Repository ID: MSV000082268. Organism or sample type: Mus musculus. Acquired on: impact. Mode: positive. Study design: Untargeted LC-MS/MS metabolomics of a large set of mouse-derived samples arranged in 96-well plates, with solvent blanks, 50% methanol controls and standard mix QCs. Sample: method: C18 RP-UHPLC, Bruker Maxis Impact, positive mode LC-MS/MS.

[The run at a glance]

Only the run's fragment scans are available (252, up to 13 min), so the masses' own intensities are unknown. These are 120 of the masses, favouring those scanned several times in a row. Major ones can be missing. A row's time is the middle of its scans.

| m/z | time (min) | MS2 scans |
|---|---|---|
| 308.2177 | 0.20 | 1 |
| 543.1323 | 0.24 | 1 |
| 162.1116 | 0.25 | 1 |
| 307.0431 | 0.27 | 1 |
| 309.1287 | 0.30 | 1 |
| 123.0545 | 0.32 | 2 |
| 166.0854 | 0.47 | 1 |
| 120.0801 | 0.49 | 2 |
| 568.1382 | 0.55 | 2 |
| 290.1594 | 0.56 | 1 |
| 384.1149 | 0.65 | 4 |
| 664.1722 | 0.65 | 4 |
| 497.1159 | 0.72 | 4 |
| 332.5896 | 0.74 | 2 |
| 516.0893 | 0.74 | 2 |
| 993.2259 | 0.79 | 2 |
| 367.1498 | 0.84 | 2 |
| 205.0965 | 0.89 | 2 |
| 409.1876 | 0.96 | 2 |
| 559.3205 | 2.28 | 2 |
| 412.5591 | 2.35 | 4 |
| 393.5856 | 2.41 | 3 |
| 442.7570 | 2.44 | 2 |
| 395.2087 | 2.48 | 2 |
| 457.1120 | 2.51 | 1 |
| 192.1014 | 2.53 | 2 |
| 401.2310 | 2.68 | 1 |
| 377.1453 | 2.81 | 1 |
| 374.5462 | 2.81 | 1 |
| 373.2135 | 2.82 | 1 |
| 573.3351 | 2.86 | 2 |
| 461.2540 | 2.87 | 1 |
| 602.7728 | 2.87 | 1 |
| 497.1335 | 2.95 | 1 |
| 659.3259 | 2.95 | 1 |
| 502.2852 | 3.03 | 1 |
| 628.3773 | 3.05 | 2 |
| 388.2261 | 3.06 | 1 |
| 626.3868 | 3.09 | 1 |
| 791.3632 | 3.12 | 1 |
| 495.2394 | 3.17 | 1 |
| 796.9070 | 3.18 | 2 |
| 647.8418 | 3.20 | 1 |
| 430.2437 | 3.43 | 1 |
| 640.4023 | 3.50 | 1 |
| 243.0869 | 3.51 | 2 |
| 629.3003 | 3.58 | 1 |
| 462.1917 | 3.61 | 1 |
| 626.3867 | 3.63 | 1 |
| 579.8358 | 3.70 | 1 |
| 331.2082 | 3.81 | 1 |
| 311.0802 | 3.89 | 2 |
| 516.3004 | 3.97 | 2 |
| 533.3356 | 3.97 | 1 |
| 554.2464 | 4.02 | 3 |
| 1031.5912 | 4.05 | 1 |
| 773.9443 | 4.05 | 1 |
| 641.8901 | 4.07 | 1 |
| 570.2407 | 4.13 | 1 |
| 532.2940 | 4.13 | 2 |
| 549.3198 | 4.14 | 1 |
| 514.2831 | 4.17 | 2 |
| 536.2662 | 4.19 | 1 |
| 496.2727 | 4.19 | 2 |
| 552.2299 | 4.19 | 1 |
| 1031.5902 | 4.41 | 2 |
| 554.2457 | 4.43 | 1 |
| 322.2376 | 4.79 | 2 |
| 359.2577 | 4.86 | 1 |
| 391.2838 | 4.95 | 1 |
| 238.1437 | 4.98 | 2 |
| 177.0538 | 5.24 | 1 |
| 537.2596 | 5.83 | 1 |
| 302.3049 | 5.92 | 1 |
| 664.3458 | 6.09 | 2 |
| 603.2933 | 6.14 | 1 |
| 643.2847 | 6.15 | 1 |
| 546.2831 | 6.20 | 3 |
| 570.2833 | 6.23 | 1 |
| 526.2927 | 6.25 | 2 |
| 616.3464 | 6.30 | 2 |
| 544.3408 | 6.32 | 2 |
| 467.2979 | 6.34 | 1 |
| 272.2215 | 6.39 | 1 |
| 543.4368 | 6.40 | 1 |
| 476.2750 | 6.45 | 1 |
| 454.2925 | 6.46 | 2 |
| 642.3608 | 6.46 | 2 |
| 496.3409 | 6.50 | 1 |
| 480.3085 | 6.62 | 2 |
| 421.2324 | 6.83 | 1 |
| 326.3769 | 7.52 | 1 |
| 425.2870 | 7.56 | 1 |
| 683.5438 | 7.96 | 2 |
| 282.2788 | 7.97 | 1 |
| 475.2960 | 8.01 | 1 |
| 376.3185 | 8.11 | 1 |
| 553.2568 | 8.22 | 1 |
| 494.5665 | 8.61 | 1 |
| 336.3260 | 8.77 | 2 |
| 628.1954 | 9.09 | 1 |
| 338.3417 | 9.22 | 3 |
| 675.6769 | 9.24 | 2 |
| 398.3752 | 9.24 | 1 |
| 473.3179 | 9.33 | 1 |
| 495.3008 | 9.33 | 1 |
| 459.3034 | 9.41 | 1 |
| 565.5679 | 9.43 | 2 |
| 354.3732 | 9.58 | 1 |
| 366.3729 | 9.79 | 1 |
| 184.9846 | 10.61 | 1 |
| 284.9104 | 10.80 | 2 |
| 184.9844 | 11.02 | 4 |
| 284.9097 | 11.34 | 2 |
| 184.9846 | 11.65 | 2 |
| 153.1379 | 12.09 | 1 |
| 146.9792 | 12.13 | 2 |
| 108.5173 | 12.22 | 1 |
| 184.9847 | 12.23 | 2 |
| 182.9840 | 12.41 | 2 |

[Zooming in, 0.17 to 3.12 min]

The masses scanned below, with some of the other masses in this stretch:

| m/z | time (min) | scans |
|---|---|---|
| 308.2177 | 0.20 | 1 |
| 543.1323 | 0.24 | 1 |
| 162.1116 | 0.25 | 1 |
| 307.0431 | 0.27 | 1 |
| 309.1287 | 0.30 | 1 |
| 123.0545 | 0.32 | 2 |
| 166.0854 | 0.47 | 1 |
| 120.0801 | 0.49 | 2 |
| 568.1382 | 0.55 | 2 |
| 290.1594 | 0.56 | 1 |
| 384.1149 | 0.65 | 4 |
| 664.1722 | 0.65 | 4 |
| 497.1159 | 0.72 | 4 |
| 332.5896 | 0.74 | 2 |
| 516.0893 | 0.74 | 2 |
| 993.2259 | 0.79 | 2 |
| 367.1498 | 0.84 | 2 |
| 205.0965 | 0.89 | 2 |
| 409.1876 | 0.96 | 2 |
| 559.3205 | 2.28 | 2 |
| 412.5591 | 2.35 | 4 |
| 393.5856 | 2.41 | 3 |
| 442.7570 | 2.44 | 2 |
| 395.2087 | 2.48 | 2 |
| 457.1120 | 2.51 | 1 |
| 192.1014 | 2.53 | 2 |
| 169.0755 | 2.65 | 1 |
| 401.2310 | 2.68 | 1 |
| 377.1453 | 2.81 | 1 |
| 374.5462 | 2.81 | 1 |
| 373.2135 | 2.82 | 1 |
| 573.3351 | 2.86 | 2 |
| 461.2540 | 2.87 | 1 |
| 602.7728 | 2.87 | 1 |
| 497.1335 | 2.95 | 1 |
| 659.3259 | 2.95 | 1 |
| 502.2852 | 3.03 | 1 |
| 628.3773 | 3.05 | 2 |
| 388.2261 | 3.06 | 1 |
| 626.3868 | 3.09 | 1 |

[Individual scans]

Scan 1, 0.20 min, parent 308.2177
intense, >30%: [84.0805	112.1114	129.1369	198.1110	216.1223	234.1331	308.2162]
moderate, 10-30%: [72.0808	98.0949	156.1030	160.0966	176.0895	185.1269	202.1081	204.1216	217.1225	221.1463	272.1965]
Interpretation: C13H30N3O5+; most likely C13H29N3O5 as [M+H]+. No structure assigned. (p = 0.79).
Chance of each structure for C13H29N3O5 [M+H]+:
  NCCCNCCCCNCC(=O)C(O)C(O)C(O)CO (in silico) (0.17)
  something else (0.83)
Peak assignments:
  308.2162 = C13H30N3O5+ (precursor)
  272.1965 = C13H26N3O3+ (loss of 2 H2O)
  234.1331 = C10H20NO5+ (loss of C3H10N2)
  216.1223 = C10H18NO4+
  204.1216 = C9H18NO4+
  198.1110 = C10H16NO3+
  160.0966 = C7H14NO3+
  112.1114 = C7H14N+
  84.0805 = C5H10N+
  72.0808 = C4H10N+

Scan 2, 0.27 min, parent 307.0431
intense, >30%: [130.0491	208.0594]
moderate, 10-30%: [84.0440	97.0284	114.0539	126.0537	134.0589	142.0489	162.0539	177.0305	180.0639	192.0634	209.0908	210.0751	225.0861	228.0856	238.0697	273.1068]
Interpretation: By mass alone: 142.0489 C6H8NO3+, 130.0491 C5H8NO3+, 114.0539 C5H8NO2+, 97.0284 C5H5O2+, 84.0440 C4H6NO+. Commonly read as 84.0440 (glutamate or glutamine fragment), though other structures fit.

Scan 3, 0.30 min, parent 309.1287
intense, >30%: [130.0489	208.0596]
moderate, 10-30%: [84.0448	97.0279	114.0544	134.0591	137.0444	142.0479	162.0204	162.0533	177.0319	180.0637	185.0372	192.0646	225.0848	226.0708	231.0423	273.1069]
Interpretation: Tentatively NC(=O)CCC(NCC(=O)C(O)C(O)C(O)CO)C(=O)O (C11H20N2O8, [M+H]+). (p = 0.55). Likely class: Carboxylic acids and derivatives.
Chance of each structure for C11H20N2O8 [M+H]+:
  NC(=O)CCC(NCC(=O)C(O)C(O)C(O)CO)C(=O)O (0.55)
  something else (0.45)
Peak assignments:
  273.1069 = C11H17N2O6+ (loss of 2 H2O)
  226.0708 = C10H12NO5+
  225.0848 = C10H13N2O4+
  208.0596 = C10H10NO4+
  192.0646 = C10H10NO3+
  180.0637 = C9H10NO3+
  162.0533 = C9H8NO2+
  137.0444 = C4H9O5+
  134.0591 = C8H8NO+
  130.0489 = C5H8NO3+
  114.0544 = C5H8NO2+
  97.0279 = C5H5O2+
  84.0448 = C4H6NO+

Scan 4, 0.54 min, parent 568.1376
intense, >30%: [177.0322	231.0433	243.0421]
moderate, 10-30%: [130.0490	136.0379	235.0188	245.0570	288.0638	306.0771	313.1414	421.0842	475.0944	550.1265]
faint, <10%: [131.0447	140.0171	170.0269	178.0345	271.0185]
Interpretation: Mass differences fit H2O to 550.1265. By mass alone: 130.0490 C5H8NO3+.

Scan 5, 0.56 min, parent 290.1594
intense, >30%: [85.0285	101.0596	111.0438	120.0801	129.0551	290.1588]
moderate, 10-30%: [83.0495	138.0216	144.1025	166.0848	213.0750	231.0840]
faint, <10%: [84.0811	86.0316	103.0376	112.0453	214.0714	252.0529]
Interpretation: Probably CAR 6:1;O2, C13H23NO6, as [M+H]+. (p = 0.82).
Peak assignments:
  290.1588 = C13H24NO6+ (precursor)
  231.0840 = C10H15O6+ (loss of C3H9N)
  213.0750 = C10H13O5+
  120.0801 = C8H10N+
  111.0438 = C6H7O2+
  103.0376 = C4H7O3+
  101.0596 = C5H9O2+
  85.0285 = C4H5O2+
  84.0811 = C5H10N+
  83.0495 = C5H7O+

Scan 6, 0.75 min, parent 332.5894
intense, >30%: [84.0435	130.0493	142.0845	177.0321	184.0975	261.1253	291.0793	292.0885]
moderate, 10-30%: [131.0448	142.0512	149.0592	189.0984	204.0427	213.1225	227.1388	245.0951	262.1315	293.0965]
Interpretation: By mass alone: 130.0493 C5H8NO3+, 84.0435 C4H6NO+. Commonly read as 84.0435 (glutamate or glutamine fragment), though other structures fit.

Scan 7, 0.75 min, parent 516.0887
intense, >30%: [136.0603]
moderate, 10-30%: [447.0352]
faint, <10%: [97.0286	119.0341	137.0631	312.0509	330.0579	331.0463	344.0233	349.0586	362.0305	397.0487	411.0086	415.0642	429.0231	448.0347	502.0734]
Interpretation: C14H24N5O12P2+; most likely C14H23N5O12P2 as [M+H]+. No structure assigned. (p = 0.76).
Chance of each structure for C14H23N5O12P2 [M+H]+:
  CC(O)C(O)COP(=O)(O)OP(=O)(O)OCC1OC(n2cnc3c(N)ncnc32)C(O)C1O (0.50)
  something else (0.50)
Peak assignments:
  502.0734 = C13H22N5O12P2+ (loss of CH2)
  411.0086 = C10H13N4O10P2+

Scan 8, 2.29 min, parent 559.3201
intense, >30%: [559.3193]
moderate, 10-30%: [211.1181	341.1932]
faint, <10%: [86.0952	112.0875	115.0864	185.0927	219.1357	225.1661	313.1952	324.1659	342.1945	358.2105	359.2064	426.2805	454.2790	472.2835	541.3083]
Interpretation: C23H43N8O8+; most likely C23H42N8O8 as [M+H]+. No structure assigned. (p = 0.74).
Peak assignments:
  559.3193 = C23H43N8O8+ (precursor)
  541.3083 = C23H41N8O7+ (loss of H2O)
  472.2835 = C20H38N7O6+ (loss of C3H5NO2)
  358.2105 = C20H28N3O3+
  324.1659 = C14H22N5O4+
  225.1661 = C6H21N6O3+
  211.1181 = C9H15N4O2+
  185.0927 = C11H11N3+•
  115.0864 = C5H11N2O+
  86.0952 = C5H12N+

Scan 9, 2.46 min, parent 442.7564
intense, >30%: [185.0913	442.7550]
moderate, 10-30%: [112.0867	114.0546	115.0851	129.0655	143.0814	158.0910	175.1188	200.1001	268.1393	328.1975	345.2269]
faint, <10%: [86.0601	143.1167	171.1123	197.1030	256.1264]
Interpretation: By mass alone: 158.0910 C6H12N3O2+, 115.0851 C5H11N2O+, 114.0546 C5H8NO2+, 86.0601 C4H8NO+.

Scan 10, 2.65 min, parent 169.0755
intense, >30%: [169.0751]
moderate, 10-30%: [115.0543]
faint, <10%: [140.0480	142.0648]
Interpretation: Tentatively Norharman, c1ccc2c(c1)[nH]c1cnccc12 (C11H8N2, [M+H]+). (p = 0.53).
Chance of each structure for C11H8N2 [M+H]+:
  Norharman, c1ccc2c(c1)[nH]c1cnccc12 (0.53)
  5-Carboline, c1ccc2c(c1)[nH]c1ccncc12 (0.04)
  something else (0.43)
Peak assignments:
  169.0751 = C11H9N2+ (precursor)
  142.0648 = C10H8N+ (loss of HCN)
  140.0480 = C10H6N+ (loss of CH3N)
  115.0543 = C9H7+ (loss of C2H2N2)

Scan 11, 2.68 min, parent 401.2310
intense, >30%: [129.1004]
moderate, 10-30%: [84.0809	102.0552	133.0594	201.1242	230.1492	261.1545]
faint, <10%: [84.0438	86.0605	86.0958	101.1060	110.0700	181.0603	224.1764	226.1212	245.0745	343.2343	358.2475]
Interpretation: By mass alone: 110.0700 C5H8N3+, 102.0552 C4H8NO2+, 101.1060 C5H13N2+, 86.0958 C5H12N+, 86.0605 C4H8NO+, 84.0809 C5H10N+, 84.0438 C4H6NO+. Commonly read as 84.0809 (lysine or pipecolate immonium), though other structures fit.

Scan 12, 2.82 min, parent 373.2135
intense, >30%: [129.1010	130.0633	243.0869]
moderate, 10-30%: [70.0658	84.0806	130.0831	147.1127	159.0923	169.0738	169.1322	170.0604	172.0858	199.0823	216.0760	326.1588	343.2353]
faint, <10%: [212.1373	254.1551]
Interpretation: By mass alone: 84.0806 C5H10N+.

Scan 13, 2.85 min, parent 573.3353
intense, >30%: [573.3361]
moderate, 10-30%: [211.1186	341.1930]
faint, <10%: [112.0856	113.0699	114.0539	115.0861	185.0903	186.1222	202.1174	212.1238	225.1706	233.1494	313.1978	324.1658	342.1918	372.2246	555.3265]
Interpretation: C24H45N8O8+; most likely C24H44N8O8 as [M+H]+. No structure assigned. (p = 0.74).
Peak assignments:
  573.3361 = C24H45N8O8+ (precursor)
  372.2246 = C21H30N3O3+
  324.1658 = C14H22N5O4+
  225.1706 = C11H21N4O+
  211.1186 = C9H15N4O2+
  202.1174 = C8H16N3O3+
  186.1222 = C8H16N3O2+
  185.0903 = C8H13N2O3+
  115.0861 = C5H11N2O+
  114.0539 = C5H8NO2+
  113.0699 = C5H9N2O+
  112.0856 = C5H10N3+

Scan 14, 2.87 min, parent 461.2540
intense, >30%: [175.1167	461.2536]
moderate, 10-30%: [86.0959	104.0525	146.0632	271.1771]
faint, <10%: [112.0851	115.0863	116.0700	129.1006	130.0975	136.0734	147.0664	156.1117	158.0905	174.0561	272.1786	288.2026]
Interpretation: C19H37N6O5S+; most likely C19H36N6O5S as [M+H]+. No structure assigned. (p = 0.95). Likely class: Polypeptides.
Peak assignments:
  461.2536 = C19H37N6O5S+ (precursor)
  156.1117 = C7H14N3O+
  146.0632 = C6H12NOS+
  130.0975 = C5H12N3O+
  116.0700 = C5H10NO2+
  115.0863 = C5H11N2O+
  104.0525 = C4H10NS+
  86.0959 = C5H12N+

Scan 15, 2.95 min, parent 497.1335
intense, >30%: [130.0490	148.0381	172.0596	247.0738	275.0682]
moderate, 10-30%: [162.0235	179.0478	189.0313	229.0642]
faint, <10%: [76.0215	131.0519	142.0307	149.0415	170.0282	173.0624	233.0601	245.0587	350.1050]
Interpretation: C20H25N4O9S+; most likely C20H24N4O9S as [M+H]+. No structure assigned. (p = 0.81). Likely class: Carboxylic acids and derivatives.
Chance of each structure for C20H24N4O9S [M+H]+:
  CC(=O)NC(CCC(=O)NC(CSC(=O)c1ccccc1NC=O)C(=O)NCC(=O)O)C(=O)O (in silico) (0.10)
  something else (0.90)
Peak assignments:
  233.0601 = C4H13N2O9+
  172.0596 = C7H10NO4+
  170.0282 = C3H8NO7+
  162.0235 = C8H6N2S+•
  148.0381 = C8H6NO2+
  142.0307 = C6H8NOS+
  130.0490 = C5H8NO3+
  76.0215 = C2H6NS+

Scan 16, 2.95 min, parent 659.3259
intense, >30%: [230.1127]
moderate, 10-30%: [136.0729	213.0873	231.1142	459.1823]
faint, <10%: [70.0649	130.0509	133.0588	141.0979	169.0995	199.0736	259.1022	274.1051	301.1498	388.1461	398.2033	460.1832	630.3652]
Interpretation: By mass alone: 169.0995 C13H13+, 70.0649 C4H8N+.

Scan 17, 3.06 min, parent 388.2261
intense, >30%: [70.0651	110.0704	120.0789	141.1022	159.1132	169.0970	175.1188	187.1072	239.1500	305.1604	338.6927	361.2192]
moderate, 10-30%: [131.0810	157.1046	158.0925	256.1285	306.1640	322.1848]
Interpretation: By mass alone: 141.1022 C7H13N2O+, 110.0704 C5H8N3+, 70.0651 C4H8N+. Commonly read as 110.0704 (histidine immonium), 70.0651 (proline immonium), though other structures fit.

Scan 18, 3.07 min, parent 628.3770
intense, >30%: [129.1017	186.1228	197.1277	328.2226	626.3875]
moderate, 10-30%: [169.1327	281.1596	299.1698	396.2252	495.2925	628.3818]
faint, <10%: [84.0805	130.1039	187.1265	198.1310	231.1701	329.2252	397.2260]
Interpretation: C27H50N9O8+; most likely C27H49N9O8 as [M+H]+. No structure assigned. This scan alone may not settle the call. (p = 0.75).
Peak assignments:
  628.3818 = C27H50N9O8+ (precursor)
  231.1701 = C11H23N2O3+
  197.1277 = C10H17N2O2+
  186.1228 = C8H16N3O2+
  169.1327 = C9H17N2O+
  129.1017 = C6H13N2O+
  84.0805 = C5H10N+

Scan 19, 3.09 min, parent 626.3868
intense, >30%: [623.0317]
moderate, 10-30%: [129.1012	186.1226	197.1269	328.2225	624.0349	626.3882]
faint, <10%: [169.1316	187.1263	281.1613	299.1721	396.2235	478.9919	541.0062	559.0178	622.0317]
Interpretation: C29H52N7O8+; most likely C29H51N7O8 as [M+H]+. No structure assigned. Some main peaks are unassigned, so the spectrum may be mixed.

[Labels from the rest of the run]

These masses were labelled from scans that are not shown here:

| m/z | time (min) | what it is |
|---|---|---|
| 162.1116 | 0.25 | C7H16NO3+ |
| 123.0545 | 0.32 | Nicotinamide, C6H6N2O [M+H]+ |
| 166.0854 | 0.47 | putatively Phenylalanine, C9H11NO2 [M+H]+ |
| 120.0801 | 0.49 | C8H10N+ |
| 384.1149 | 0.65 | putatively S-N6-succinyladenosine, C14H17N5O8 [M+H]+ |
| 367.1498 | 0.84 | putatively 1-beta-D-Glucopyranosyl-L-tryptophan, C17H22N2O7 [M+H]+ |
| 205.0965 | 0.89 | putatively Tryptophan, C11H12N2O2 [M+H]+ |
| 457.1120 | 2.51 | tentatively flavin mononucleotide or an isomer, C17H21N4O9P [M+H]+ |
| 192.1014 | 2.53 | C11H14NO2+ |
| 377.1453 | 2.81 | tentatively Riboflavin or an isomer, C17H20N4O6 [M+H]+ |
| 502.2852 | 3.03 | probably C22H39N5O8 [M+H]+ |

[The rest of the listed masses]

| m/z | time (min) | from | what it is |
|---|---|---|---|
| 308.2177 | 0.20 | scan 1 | probably C13H29N3O5 [M+H]+ |
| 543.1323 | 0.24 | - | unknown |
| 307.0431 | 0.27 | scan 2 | unknown |
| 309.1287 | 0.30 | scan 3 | tentatively NC(=O)CCC(NCC(=O)C(O)C(O)C(O)CO)C(=O)O, C11H20N2O8 [M+H]+ |
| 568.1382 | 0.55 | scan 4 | unknown |
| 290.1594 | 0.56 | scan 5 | likely CAR 6:1;O2, C13H23NO6 [M+H]+ |
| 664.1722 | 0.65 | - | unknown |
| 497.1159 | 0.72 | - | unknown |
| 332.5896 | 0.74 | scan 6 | unknown |
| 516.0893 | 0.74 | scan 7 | probably C14H23N5O12P2 [M+H]+ |
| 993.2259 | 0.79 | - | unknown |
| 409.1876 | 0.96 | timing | probably [2M+H]+ of the molecule that gives 205.0965 (putatively Tryptophan) |
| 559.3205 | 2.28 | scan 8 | probably C23H42N8O8 [M+H]+ |
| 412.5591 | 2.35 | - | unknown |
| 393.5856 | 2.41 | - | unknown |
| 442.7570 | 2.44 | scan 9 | unknown |
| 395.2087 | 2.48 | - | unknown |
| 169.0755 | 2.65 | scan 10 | tentatively Norharman, C11H8N2 [M+H]+ |
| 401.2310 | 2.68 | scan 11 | unknown |
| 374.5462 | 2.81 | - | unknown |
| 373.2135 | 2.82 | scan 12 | unknown |
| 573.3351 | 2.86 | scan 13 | probably C24H44N8O8 [M+H]+ |
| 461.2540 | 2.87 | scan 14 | probably C19H36N6O5S [M+H]+ |
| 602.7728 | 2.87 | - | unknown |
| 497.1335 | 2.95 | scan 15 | probably C20H24N4O9S [M+H]+ |
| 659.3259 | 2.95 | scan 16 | unknown |
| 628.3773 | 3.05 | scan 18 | probably C27H49N9O8 [M+H]+ |
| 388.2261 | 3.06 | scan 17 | unknown |
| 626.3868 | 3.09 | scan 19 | probably C29H51N7O8 [M+H]+ (the spectrum may be mixed) |

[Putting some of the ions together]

- At 0.89 min, 2 masses probably come from one molecule, putatively Tryptophan (C11H12N2O2): 205.0965 [M+H]+ and 409.1876 [2M+H]+.